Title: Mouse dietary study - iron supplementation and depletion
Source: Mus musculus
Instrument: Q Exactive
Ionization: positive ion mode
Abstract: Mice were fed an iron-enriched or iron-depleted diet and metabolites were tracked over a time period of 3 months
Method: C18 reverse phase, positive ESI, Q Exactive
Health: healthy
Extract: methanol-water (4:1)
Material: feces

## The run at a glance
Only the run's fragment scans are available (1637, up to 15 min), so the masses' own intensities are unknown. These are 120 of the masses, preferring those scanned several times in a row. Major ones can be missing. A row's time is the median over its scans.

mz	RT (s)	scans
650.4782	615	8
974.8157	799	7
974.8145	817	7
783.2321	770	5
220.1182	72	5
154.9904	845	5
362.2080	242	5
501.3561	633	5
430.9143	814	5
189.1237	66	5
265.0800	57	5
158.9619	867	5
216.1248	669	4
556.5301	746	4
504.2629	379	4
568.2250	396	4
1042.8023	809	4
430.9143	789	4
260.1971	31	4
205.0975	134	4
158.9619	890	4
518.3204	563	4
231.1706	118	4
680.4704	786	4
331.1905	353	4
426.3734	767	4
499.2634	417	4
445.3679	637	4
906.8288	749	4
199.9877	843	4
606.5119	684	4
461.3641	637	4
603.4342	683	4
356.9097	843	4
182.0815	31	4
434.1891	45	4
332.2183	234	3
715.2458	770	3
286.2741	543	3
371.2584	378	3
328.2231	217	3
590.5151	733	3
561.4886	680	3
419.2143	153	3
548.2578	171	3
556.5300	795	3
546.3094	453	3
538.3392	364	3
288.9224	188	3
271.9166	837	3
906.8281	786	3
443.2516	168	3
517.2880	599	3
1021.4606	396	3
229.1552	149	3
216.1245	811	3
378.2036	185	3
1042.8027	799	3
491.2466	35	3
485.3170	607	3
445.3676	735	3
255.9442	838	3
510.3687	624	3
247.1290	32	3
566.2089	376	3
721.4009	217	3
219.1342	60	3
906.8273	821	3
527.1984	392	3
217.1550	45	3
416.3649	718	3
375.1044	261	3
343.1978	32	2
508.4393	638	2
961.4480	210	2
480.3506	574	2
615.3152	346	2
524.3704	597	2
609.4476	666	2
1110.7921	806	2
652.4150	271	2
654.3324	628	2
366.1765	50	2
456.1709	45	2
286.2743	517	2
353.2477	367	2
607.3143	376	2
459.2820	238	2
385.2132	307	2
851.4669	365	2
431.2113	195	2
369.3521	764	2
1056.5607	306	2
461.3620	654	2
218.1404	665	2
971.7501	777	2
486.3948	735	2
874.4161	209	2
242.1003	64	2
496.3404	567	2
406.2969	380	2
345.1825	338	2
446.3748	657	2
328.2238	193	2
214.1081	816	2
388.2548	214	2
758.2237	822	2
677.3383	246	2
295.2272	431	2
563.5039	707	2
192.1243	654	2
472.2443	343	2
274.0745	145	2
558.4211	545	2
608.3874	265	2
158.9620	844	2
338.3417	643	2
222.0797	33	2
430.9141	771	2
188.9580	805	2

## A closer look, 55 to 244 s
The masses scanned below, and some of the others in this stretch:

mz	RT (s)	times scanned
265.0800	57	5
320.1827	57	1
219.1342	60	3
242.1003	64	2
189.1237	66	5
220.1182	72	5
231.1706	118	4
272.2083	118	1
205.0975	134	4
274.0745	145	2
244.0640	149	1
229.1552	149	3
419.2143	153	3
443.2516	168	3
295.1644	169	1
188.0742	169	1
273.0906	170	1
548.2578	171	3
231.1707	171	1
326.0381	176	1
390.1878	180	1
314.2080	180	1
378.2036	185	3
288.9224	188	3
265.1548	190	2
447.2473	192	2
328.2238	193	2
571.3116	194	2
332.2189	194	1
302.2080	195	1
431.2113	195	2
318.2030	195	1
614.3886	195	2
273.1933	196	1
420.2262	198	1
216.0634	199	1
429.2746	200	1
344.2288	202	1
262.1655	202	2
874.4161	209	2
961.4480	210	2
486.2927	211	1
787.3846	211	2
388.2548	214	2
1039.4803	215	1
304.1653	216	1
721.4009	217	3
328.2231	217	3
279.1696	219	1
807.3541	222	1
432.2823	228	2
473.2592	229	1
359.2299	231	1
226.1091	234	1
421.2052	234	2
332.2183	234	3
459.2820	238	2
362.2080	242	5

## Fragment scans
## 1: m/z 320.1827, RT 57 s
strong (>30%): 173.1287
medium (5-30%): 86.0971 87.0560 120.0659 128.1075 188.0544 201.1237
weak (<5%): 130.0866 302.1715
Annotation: C13H26N3O6+; most likely C13H25N3O6 as [M+H]+. No structure assigned. (p = 0.96).
Annotated peaks:
302.1715 = C13H24N3O5+ (loss of H2O)
201.1237 = C9H17N2O3+
173.1287 = C8H17N2O2+
128.1075 = C7H14NO+
120.0659 = C4H10NO3+
87.0560 = C3H7N2O+
86.0971 = C5H12N+

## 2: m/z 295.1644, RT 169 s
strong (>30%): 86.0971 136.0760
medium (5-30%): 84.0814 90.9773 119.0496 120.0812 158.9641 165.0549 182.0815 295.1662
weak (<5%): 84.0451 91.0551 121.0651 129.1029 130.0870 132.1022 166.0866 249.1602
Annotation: [M+H]+ of C15H22N2O4; probably Ile-Tyr, CCC(C)C(N)C(=O)NC(Cc1ccc(O)cc1)C(=O)O or a near isomer. (p = 0.74).
Annotated peaks:
295.1662 = precursor
249.1602 = C14H21N2O2+ (loss of CH2O2)
182.0815 = C9H12NO3+
166.0866 = C9H12NO2+
165.0549 = C9H9O3+
136.0760 = C8H10NO+
130.0870 = C6H12NO2+
120.0812 = C8H10N+
119.0496 = C8H7O+
86.0971 = C5H12N+
84.0814 = C5H10N+

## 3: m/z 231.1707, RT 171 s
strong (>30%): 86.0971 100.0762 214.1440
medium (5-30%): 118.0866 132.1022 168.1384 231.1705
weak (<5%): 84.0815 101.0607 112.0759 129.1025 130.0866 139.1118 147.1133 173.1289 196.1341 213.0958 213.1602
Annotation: Tentatively 2-(5-aminopentanoylamino)-4-methylpentanoic acid, CC(C)CC(NC(=O)CCCCN)C(=O)O or a related isomer (C11H22N2O3, [M+H]+). (p = 0.63).
Annotated peaks:
231.1705 = precursor
214.1440 = C11H20NO3+ (loss of NH3)
168.1384 = C10H18NO+ (loss of CH5NO2)
132.1022 = C6H14NO2+ (loss of C5H9NO)
118.0866 = C5H12NO2+
112.0759 = C6H10NO+
100.0762 = C5H10NO+
86.0971 = C5H12N+
84.0815 = C5H10N+

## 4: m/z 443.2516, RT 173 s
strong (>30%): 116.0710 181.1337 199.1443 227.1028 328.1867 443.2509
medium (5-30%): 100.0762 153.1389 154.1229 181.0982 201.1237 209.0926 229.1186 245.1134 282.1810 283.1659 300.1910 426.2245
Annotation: C20H35N4O7+; most likely C20H34N4O7 as [M+H]+. No structure assigned. (p = 0.82). Class: Carboxylic acids and derivatives.
Annotated peaks:
443.2509 = precursor
426.2245 = C20H32N3O7+ (loss of NH3)
328.1867 = C15H26N3O5+
283.1659 = C14H23N2O4+
282.1810 = C14H24N3O3+
245.1134 = C10H17N2O5+
229.1186 = C10H17N2O4+
227.1028 = C10H15N2O4+
209.0926 = C10H13N2O3+
201.1237 = C9H17N2O3+
199.1443 = C10H19N2O2+
181.1337 = C10H17N2O+
181.0982 = C9H13N2O2+
154.1229 = C9H16NO+
153.1389 = C9H17N2+
116.0710 = C5H10NO2+
100.0762 = C5H10NO+

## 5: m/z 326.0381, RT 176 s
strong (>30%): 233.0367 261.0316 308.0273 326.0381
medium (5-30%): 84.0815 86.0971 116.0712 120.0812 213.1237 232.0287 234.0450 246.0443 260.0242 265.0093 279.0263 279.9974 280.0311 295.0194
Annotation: Likely Urothion, CSc1c(C(O)CO)sc2nc3nc(N)[nH]c(=O)c3nc12 (C11H11N5O3S2, [M+H]+). (p = 0.76).
Chance of each structure for C11H11N5O3S2 [M+H]+:
Urothion, CSc1c(C(O)CO)sc2nc3nc(N)[nH]c(=O)c3nc12 (0.76)
something else (0.24)
Annotated peaks:
326.0381 = precursor
308.0273 = C11H10N5O2S2+ (loss of H2O)
295.0194 = C10H9N5O2S2+•
279.9974 = C9H6N5O2S2+ (loss of C2H6O)
279.0263 = C10H9N5OS2+•
261.0316 = C10H7N5O2S+•
260.0242 = C10H6N5O2S+
246.0443 = C10H8N5OS+ (loss of CH4O2S)
234.0450 = C9H8N5OS+ (loss of C2H4O2S)
233.0367 = C9H7N5OS+•
232.0287 = C9H6N5OS+ (loss of C2H6O2S)
120.0812 = C8H10N+

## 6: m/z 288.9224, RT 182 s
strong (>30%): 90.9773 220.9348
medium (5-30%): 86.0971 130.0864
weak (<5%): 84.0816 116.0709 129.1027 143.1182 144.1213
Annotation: Reads as inorganic or metal-containing ion. (p = 0.80)

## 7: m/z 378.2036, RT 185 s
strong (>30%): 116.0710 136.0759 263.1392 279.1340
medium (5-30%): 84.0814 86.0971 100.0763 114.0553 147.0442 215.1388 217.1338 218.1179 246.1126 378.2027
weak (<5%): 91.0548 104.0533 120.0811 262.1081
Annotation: Tentatively Val-Tyr-Pro, CC(C)C(N)C(=O)NC(Cc1ccc(O)cc1)C(=O)N1CCCC1C(=O)O or a related isomer (C19H27N3O5, [M+H]+). (p = 0.52).
Chance of each structure for C19H27N3O5 [M+H]+:
Val-Tyr-Pro, CC(C)C(N)C(=O)NC(Cc1ccc(O)cc1)C(=O)N1CCCC1C(=O)O (0.13)
NCCCCC(=O)NC(Cc1ccc(O)cc1)C(=O)N1CCCC1C(=O)O (in silico) (0.11)
Tyr-Val-Pro, CC(C)C(NC(=O)C(N)Cc1ccc(O)cc1)C(=O)N1CCCC1C(=O)O (0.07)
something else (0.69)
Annotated peaks:
378.2027 = precursor
279.1340 = C14H19N2O4+ (loss of C5H9NO)
263.1392 = C14H19N2O3+
262.1081 = C14H16NO4+
246.1126 = C14H16NO3+
218.1179 = C13H16NO2+
217.1338 = C13H17N2O+
215.1388 = C10H19N2O3+
147.0442 = C9H7O2+
136.0759 = C8H10NO+
120.0811 = C8H10N+
116.0710 = C5H10NO2+
114.0553 = C5H8NO2+
100.0763 = C5H10NO+
91.0548 = C7H7+
86.0971 = C5H12N+
84.0814 = C5H10N+

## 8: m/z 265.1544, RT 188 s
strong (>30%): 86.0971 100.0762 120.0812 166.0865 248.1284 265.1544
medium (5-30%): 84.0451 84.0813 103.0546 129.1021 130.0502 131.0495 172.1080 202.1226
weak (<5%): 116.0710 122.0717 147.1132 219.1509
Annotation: [M+H]+ of C14H20N2O3; best candidate, uncertain: 2-(5-aminopentanoylamino)-3-phenylpropanoic acid, NCCCCC(=O)NC(Cc1ccccc1)C(=O)O. (p = 0.57).
Chance of each structure for C14H20N2O3 [M+H]+:
2-(5-aminopentanoylamino)-3-phenylpropanoic acid, NCCCCC(=O)NC(Cc1ccccc1)C(=O)O (0.57)
something else (0.43)
Annotated peaks:
265.1544 = precursor
248.1284 = C14H18NO3+ (loss of NH3)
202.1226 = C13H16NO+ (loss of CH5NO2)
166.0865 = C9H12NO2+ (loss of C5H9NO)
147.1132 = C6H15N2O2+
131.0495 = C9H7O+
130.0502 = C5H8NO3+
129.1021 = C6H13N2O+
120.0812 = C8H10N+
116.0710 = C5H10NO2+
103.0546 = C8H7+
100.0762 = C5H10NO+
86.0971 = C5H12N+
84.0813 = C5H10N+
84.0451 = C4H6NO+

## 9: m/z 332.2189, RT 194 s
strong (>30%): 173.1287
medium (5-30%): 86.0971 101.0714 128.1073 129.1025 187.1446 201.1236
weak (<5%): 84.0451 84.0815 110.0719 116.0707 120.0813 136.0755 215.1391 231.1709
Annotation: C15H30N3O5+; most likely C15H29N3O5 as [M+H]+. No structure assigned. (p = 0.96).
Chance of each structure for C15H29N3O5 [M+H]+:
Thr-Val-Leu, CC(C)CC(NC(=O)C(NC(=O)C(N)C(C)O)C(C)C)C(=O)O (0.21)
Thr-Val-Ile, CCC(C)C(NC(=O)C(NC(=O)C(N)C(C)O)C(C)C)C(=O)O (0.09)
something else (0.70)
Annotated peaks:
201.1236 = C9H17N2O3+
187.1446 = C9H19N2O2+
173.1287 = C8H17N2O2+
129.1025 = C6H13N2O+
128.1073 = C7H14NO+
101.0714 = C4H9N2O+
86.0971 = C5H12N+
84.0451 = C4H6NO+

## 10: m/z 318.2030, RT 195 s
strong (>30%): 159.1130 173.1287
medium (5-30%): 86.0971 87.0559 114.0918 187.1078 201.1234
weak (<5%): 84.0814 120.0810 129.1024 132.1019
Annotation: C14H28N3O5+; most likely C14H27N3O5 as [M+H]+. No structure assigned. (p = 0.97). Class: Carboxylic acids and derivatives.
Chance of each structure for C14H27N3O5 [M+H]+:
Ser-Val-Leu, CC(C)CC(NC(=O)C(NC(=O)C(N)CO)C(C)C)C(=O)O (0.25)
Ser-Val-Ile, CCC(C)C(NC(=O)C(NC(=O)C(N)CO)C(C)C)C(=O)O (0.12)
something else (0.63)
Annotated peaks:
201.1234 = C9H17N2O3+
187.1078 = C8H15N2O3+
173.1287 = C8H17N2O2+
159.1130 = C7H15N2O2+
132.1019 = C6H14NO2+
114.0918 = C6H12NO+
87.0559 = C3H7N2O+
86.0971 = C5H12N+

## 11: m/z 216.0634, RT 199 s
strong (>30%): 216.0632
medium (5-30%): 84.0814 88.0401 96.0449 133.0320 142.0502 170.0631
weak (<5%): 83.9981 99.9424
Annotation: Low-mass fragments fit 142.0502 C6H8NO3+, 96.0449 C5H6NO+, 88.0401 C3H6NO2+.

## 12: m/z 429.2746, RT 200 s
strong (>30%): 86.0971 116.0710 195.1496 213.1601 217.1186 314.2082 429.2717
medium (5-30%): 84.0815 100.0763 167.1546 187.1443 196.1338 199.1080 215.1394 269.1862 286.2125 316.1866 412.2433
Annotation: Ranked ion formulas (unconfirmed): C25H37N2O4+, score 0.69. The first would be C25H36N2O4 as [M+H]+. If C25H37N2O4+: peaks explained: 269.1862 C14H25N2O3+, 217.1186 C9H17N2O4+, 215.1394 C10H19N2O3+, 213.1601 C11H21N2O2+, 199.1080 C9H15N2O3+, 196.1338 C11H18NO2+, 195.1496 C11H19N2O+, 187.1443 C9H19N2O2+, 167.1546 C10H19N2+, 116.0710 C5H10NO2+, 100.0763 C5H10NO+, 86.0971 C5H12N+, 84.0815 C5H10N+.

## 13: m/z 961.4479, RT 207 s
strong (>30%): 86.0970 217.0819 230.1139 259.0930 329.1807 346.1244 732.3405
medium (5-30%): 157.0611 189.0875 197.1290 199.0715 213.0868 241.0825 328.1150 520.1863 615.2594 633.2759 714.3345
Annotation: Tentatively CCC(C)C(NC(=O)C(CCC(=O)O)NC(=O)C(CCC(=O)O)NC(=O)C(CO)NC(=O)C(CO)NC(=O)C(N)CO)C(=O)NC(C(=O)N1CCCC1C(=O)NC(CC(N)=O)C(=O)O)C(C)C or a related isomer (C39H64N10O18, [M+H]+). (p = 0.51).
Chance of each structure for C39H64N10O18 [M+H]+:
CCC(C)C(NC(=O)C(CCC(=O)O)NC(=O)C(CCC(=O)O)NC(=O)C(CO)NC(=O)C(CO)NC(=O)C(N)CO)C(=O)NC(C(=O)N1CCCC1C(=O)NC(CC(N)=O)C(=O)O)C(C)C (0.12)
CC(C)CC(NC(=O)C(CCC(=O)O)NC(=O)C(CCC(=O)O)NC(=O)C(CO)NC(=O)C(CO)NC(=O)C(N)CO)C(=O)NC(C(=O)N1CCCC1C(=O)NC(CC(N)=O)C(=O)O)C(C)C (in silico) (0.03)
something else (0.85)
Annotated peaks:
259.0930 = C10H15N2O6+
241.0825 = C10H13N2O5+
230.1139 = C9H16N3O4+
217.0819 = C8H13N2O5+
213.0868 = C9H13N2O4+
199.0715 = C8H11N2O4+
197.1290 = C10H17N2O2+
189.0875 = C7H13N2O4+
157.0611 = C6H9N2O3+
86.0970 = C5H12N+

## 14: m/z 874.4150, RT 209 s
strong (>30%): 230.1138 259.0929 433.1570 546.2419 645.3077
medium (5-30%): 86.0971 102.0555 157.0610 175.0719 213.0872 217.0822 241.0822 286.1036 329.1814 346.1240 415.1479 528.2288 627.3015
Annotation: C36H60N9O16+; most likely C36H59N9O16 as [M+H]+. No structure assigned. A better scan would help confirm this. (p = 0.85).
Annotated peaks:
286.1036 = C11H16N3O6+
259.0929 = C10H15N2O6+
241.0822 = C10H13N2O5+
230.1138 = C9H16N3O4+
217.0822 = C8H13N2O5+
213.0872 = C9H13N2O4+
175.0719 = C6H11N2O4+
157.0610 = C6H9N2O3+
102.0555 = C4H8NO2+
86.0971 = C5H12N+

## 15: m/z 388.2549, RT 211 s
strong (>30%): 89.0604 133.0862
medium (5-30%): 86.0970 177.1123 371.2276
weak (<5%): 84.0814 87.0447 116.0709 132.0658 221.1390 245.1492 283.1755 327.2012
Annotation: Likely Octaethylene glycol, OCCOCCOCCOCCOCCOCCOCCOCCO (C16H34O9, [M+NH4]+). (p = 0.90).
Chance of each structure for C16H34O9 [M+NH4]+:
Octaethylene glycol, OCCOCCOCCOCCOCCOCCOCCOCCO (0.90)
something else (0.10)
Annotated peaks:
371.2276 = C16H35O9+ (loss of NH3)
177.1123 = C8H17O4+ (piece *CCOCCOCCOCCO)
133.0862 = C6H13O3+ (piece *CCOCCOCCO)
89.0604 = C4H9O2+ (piece *CCOCCO)

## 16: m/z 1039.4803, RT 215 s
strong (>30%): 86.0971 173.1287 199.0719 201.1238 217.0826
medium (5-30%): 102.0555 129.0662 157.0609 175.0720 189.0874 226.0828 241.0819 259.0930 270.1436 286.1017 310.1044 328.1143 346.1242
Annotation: Low-mass fragments fit 157.0609 C6H9N2O3+, 129.0662 C5H9N2O2+, 102.0555 C4H8NO2+, 86.0971 C5H12N+. Possible markers: 86.0971 (leucine or isoleucine immonium).

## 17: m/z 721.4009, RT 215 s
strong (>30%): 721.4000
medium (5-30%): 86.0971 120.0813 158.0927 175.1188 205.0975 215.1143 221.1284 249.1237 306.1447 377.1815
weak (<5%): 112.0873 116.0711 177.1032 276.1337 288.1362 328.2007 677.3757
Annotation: Best ion formula, uncertain: C32H53N10O9+. (p = 0.58).
Chance of each structure for C32H52N10O9 [M+H]+:
CC(C)CC(NC(=O)C(C)NC(=O)CNC(=O)C(Cc1ccccc1)NC(=O)C(N)C(C)O)C(=O)NCC(=O)NC(CCCN=C(N)N)C(=O)O (in silico) (0.15)
something else (0.85)
Annotated peaks:
721.4000 = precursor
677.3757 = C30H49N10O8+ (loss of C2H4O)
328.2007 = C15H22N9+
306.1447 = C15H20N3O4+
276.1337 = C12H16N6O2+•
249.1237 = C13H17N2O3+
221.1284 = C12H17N2O2+
215.1143 = C8H15N4O3+
205.0975 = C11H13N2O2+
177.1032 = C10H13N2O+
175.1188 = C6H15N4O2+
158.0927 = C6H12N3O2+
120.0813 = C8H10N+
116.0711 = C5H10NO2+
112.0873 = C5H10N3+
86.0971 = C5H12N+

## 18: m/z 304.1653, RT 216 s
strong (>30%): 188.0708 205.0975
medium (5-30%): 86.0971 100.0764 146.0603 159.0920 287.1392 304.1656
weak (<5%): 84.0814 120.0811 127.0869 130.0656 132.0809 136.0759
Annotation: Tentatively Val-trp, CC(C)C(N)C(=O)NC(Cc1c[nH]c2ccccc12)C(=O)O or a related isomer (C16H21N3O3, [M+H]+). (p = 0.62). Class: Carboxylic acids and derivatives.
Annotated peaks:
304.1656 = precursor
287.1392 = C16H19N2O3+ (loss of NH3)
205.0975 = C11H13N2O2+ (loss of C5H9NO)
188.0708 = C11H10NO2+
159.0920 = C10H11N2+
146.0603 = C9H8NO+
100.0764 = C5H10NO+
86.0971 = C5H12N+

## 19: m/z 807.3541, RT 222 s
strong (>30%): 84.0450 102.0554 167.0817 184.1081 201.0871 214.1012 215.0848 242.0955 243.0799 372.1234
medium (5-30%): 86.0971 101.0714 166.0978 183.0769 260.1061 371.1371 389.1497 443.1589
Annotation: C32H55N8O14S+; most likely C32H54N8O14S as [M+H]+. No structure assigned. (p = 0.80).
Annotated peaks:
242.0955 = C10H16N3O2S+
214.1012 = C9H16N3OS+
201.0871 = C8H13N2O4+
184.1081 = C8H14N3O2+
166.0978 = C8H12N3O+
102.0554 = C4H8NO2+
101.0714 = C4H9N2O+
86.0971 = C5H12N+
84.0450 = C4H6NO+

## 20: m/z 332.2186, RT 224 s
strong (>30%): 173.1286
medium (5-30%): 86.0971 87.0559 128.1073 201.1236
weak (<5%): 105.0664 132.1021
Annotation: C15H30N3O5+; most likely C15H29N3O5 as [M+H]+. No structure assigned. (p = 1.00).
Chance of each structure for C15H29N3O5 [M+H]+:
Ser-Ile-Ile, CCC(C)C(NC(=O)C(NC(=O)C(N)CO)C(C)CC)C(=O)O (0.16)
Ser-Ile-Leu, CCC(C)C(NC(=O)C(N)CO)C(=O)NC(CC(C)C)C(=O)O (0.10)
Ser-Leu-Leu, CC(C)CC(NC(=O)C(CC(C)C)NC(=O)C(N)CO)C(=O)O (0.04)
Ser-Leu-Ile, CCC(C)C(NC(=O)C(CC(C)C)NC(=O)C(N)CO)C(=O)O (0.04)
something else (0.66)
Annotated peaks:
201.1236 = C9H17N2O3+
173.1286 = C8H17N2O2+
128.1073 = C7H14NO+
87.0559 = C3H7N2O+
86.0971 = C5H12N+

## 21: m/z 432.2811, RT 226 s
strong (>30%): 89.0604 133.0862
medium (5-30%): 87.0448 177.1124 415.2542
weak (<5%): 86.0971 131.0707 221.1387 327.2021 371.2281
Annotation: Likely Nonaethylene glycol, OCCOCCOCCOCCOCCOCCOCCOCCOCCO (C18H38O10, [M+NH4]+). (p = 0.88).
Chance of each structure for C18H38O10 [M+NH4]+:
Nonaethylene glycol, OCCOCCOCCOCCOCCOCCOCCOCCOCCO (0.88)
something else (0.12)
Annotated peaks:
415.2542 = C18H39O10+ (loss of NH3)
177.1124 = C8H17O4+ (piece *CCOCCOCCOCCO)
133.0862 = C6H13O3+ (piece *CCOCCOCCO)
89.0604 = C4H9O2+ (piece *CCOCCO)
87.0448 = C4H7O2+

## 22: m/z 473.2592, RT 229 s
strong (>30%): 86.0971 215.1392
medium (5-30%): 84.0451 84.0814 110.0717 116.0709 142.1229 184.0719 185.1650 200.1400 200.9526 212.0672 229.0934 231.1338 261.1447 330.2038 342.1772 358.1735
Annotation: Low-mass fragments fit 142.1229 C8H16NO+, 116.0709 C5H10NO2+, 110.0717 C5H8N3+, 86.0971 C5H12N+, 84.0814 C5H10N+, 84.0451 C4H6NO+.

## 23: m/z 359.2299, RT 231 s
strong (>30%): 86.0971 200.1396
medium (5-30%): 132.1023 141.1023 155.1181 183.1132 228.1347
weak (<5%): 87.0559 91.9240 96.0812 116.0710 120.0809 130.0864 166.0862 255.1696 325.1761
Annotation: Tentatively Asn-Leu-Ile, CCC(C)C(NC(=O)C(CC(C)C)NC(=O)C(N)CC(N)=O)C(=O)O or a related isomer (C16H30N4O5, [M+H]+). (p = 0.52).
Annotated peaks:
228.1347 = C10H18N3O3+
200.1396 = C9H18N3O2+
183.1132 = C9H15N2O2+
155.1181 = C8H15N2O+
141.1023 = C7H13N2O+
132.1023 = C6H14NO2+
116.0710 = C5H10NO2+
86.0971 = C5H12N+

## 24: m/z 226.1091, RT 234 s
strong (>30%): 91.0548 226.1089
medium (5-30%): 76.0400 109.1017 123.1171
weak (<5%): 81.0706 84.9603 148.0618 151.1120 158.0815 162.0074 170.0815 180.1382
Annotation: Likely N-Benzyladenine, c1ccc(CNc2ncnc3nc[nH]c23)cc1 (C12H11N5, [M+H]+). (p = 0.86). Class: Imidazopyrimidines.
Chance of each structure for C12H11N5 [M+H]+:
N-Benzyladenine, c1ccc(CNc2ncnc3nc[nH]c23)cc1 (0.86)
something else (0.14)
Annotated peaks:
226.1089 = precursor
91.0548 = C7H7+ benzyl/tropylium
81.0706 = C6H9+

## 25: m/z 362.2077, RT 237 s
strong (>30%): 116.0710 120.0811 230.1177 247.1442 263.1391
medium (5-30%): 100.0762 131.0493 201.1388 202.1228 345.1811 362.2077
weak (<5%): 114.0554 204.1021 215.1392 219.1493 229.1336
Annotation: Tentatively Val-Phe-Pro, CC(C)C(N)C(=O)NC(Cc1ccccc1)C(=O)N1CCCC1C(=O)O or a related isomer (C19H27N3O4, [M+H]+). (p = 0.52).
Annotated peaks:
362.2077 = precursor
345.1811 = C19H25N2O4+ (loss of NH3)
263.1391 = C14H19N2O3+ (loss of C5H9NO)
247.1442 = C14H19N2O2+
230.1177 = C14H16NO2+
202.1228 = C13H16NO+
201.1388 = C13H17N2+
131.0493 = C9H7O+
120.0811 = C8H10N+
116.0710 = C5H10NO2+
100.0762 = C5H10NO+

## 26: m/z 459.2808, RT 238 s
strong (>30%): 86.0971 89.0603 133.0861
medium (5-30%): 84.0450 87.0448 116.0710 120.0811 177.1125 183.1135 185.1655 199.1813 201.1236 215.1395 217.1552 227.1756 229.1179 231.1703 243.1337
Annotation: Low-mass fragments fit 133.0861 C6H13O3+, 120.0811 C8H10N+, 116.0710 C5H10NO2+, 89.0603 C4H9O2+, 87.0448 C4H7O2+, 86.0971 C5H12N+, 84.0450 C4H6NO+. Possible markers: 133.0861 (polyethylene glycol unit), 89.0603 (polyethylene glycol unit), 86.0971 (leucine or isoleucine immonium).

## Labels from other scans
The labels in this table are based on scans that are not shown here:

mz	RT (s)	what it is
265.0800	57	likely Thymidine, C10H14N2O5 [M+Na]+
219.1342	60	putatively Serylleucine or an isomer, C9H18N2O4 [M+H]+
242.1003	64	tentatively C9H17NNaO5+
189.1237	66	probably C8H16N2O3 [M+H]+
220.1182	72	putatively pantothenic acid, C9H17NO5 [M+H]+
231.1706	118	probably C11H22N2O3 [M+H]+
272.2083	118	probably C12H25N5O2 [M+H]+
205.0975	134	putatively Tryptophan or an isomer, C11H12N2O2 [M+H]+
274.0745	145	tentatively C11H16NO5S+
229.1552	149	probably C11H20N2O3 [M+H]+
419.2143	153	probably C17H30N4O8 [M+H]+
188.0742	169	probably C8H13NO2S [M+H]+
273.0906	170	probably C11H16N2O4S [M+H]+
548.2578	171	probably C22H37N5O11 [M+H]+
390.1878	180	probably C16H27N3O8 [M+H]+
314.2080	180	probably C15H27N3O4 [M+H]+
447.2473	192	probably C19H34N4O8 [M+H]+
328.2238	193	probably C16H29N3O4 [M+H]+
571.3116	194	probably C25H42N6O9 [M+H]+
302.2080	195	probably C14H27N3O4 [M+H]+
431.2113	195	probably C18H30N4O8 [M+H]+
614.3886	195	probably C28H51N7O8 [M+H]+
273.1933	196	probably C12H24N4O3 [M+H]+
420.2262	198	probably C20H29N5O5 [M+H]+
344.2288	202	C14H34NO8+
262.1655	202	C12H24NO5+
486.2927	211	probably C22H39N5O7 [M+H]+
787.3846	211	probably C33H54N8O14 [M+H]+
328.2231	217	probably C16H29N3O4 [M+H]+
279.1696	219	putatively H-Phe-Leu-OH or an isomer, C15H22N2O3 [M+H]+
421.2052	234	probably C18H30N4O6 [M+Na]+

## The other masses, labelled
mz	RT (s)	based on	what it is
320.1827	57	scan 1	probably C13H25N3O6 [M+H]+
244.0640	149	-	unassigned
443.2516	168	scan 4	probably C20H34N4O7 [M+H]+
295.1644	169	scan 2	likely Ile-Tyr or an isomer, C15H22N2O4 [M+H]+
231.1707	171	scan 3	tentatively 2-(5-aminopentanoylamino)-4-methylpentanoic acid or an isomer, C11H22N2O3 [M+H]+
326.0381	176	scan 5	likely Urothion, C11H11N5O3S2 [M+H]+
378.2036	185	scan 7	tentatively Val-Tyr-Pro or an isomer, C19H27N3O5 [M+H]+
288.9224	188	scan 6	probably an inorganic or metal-containing ion
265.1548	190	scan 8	tentatively 2-(5-aminopentanoylamino)-3-phenylpropanoic acid, C14H20N2O3 [M+H]+
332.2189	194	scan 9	probably C15H29N3O5 [M+H]+
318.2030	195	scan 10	probably C14H27N3O5 [M+H]+
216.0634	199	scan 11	unassigned
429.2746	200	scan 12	unassigned
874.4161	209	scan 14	probably C36H59N9O16 [M+H]+
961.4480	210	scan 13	tentatively CCC(C)C(NC(=O)C(CCC(=O)O)NC(=O)C(CCC(=O)O)NC(=O)C(CO)NC(=O)C(CO)NC(=O)C(N)CO)C(=O)NC(C(=O)N1CCCC1C(=O)NC(CC(N)=O)C(=O)O)C(C)C or an isomer, C39H64N10O18 [M+H]+
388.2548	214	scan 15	likely Octaethylene glycol, C16H34O9 [M+NH4]+, usually a lab contaminant
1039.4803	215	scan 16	unassigned
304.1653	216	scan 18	tentatively Val-trp or an isomer, C16H21N3O3 [M+H]+
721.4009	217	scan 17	tentatively C32H53N10O9+
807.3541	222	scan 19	probably C32H54N8O14S [M+H]+
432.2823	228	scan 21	likely Nonaethylene glycol, C18H38O10 [M+NH4]+, usually a lab contaminant
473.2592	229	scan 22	unassigned
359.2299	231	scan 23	tentatively Asn-Leu-Ile or an isomer, C16H30N4O5 [M+H]+
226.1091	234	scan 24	likely N-Benzyladenine, C12H11N5 [M+H]+
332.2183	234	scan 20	probably C15H29N3O5 [M+H]+
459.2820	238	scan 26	unassigned
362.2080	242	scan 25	tentatively Val-Phe-Pro or an isomer, C19H27N3O4 [M+H]+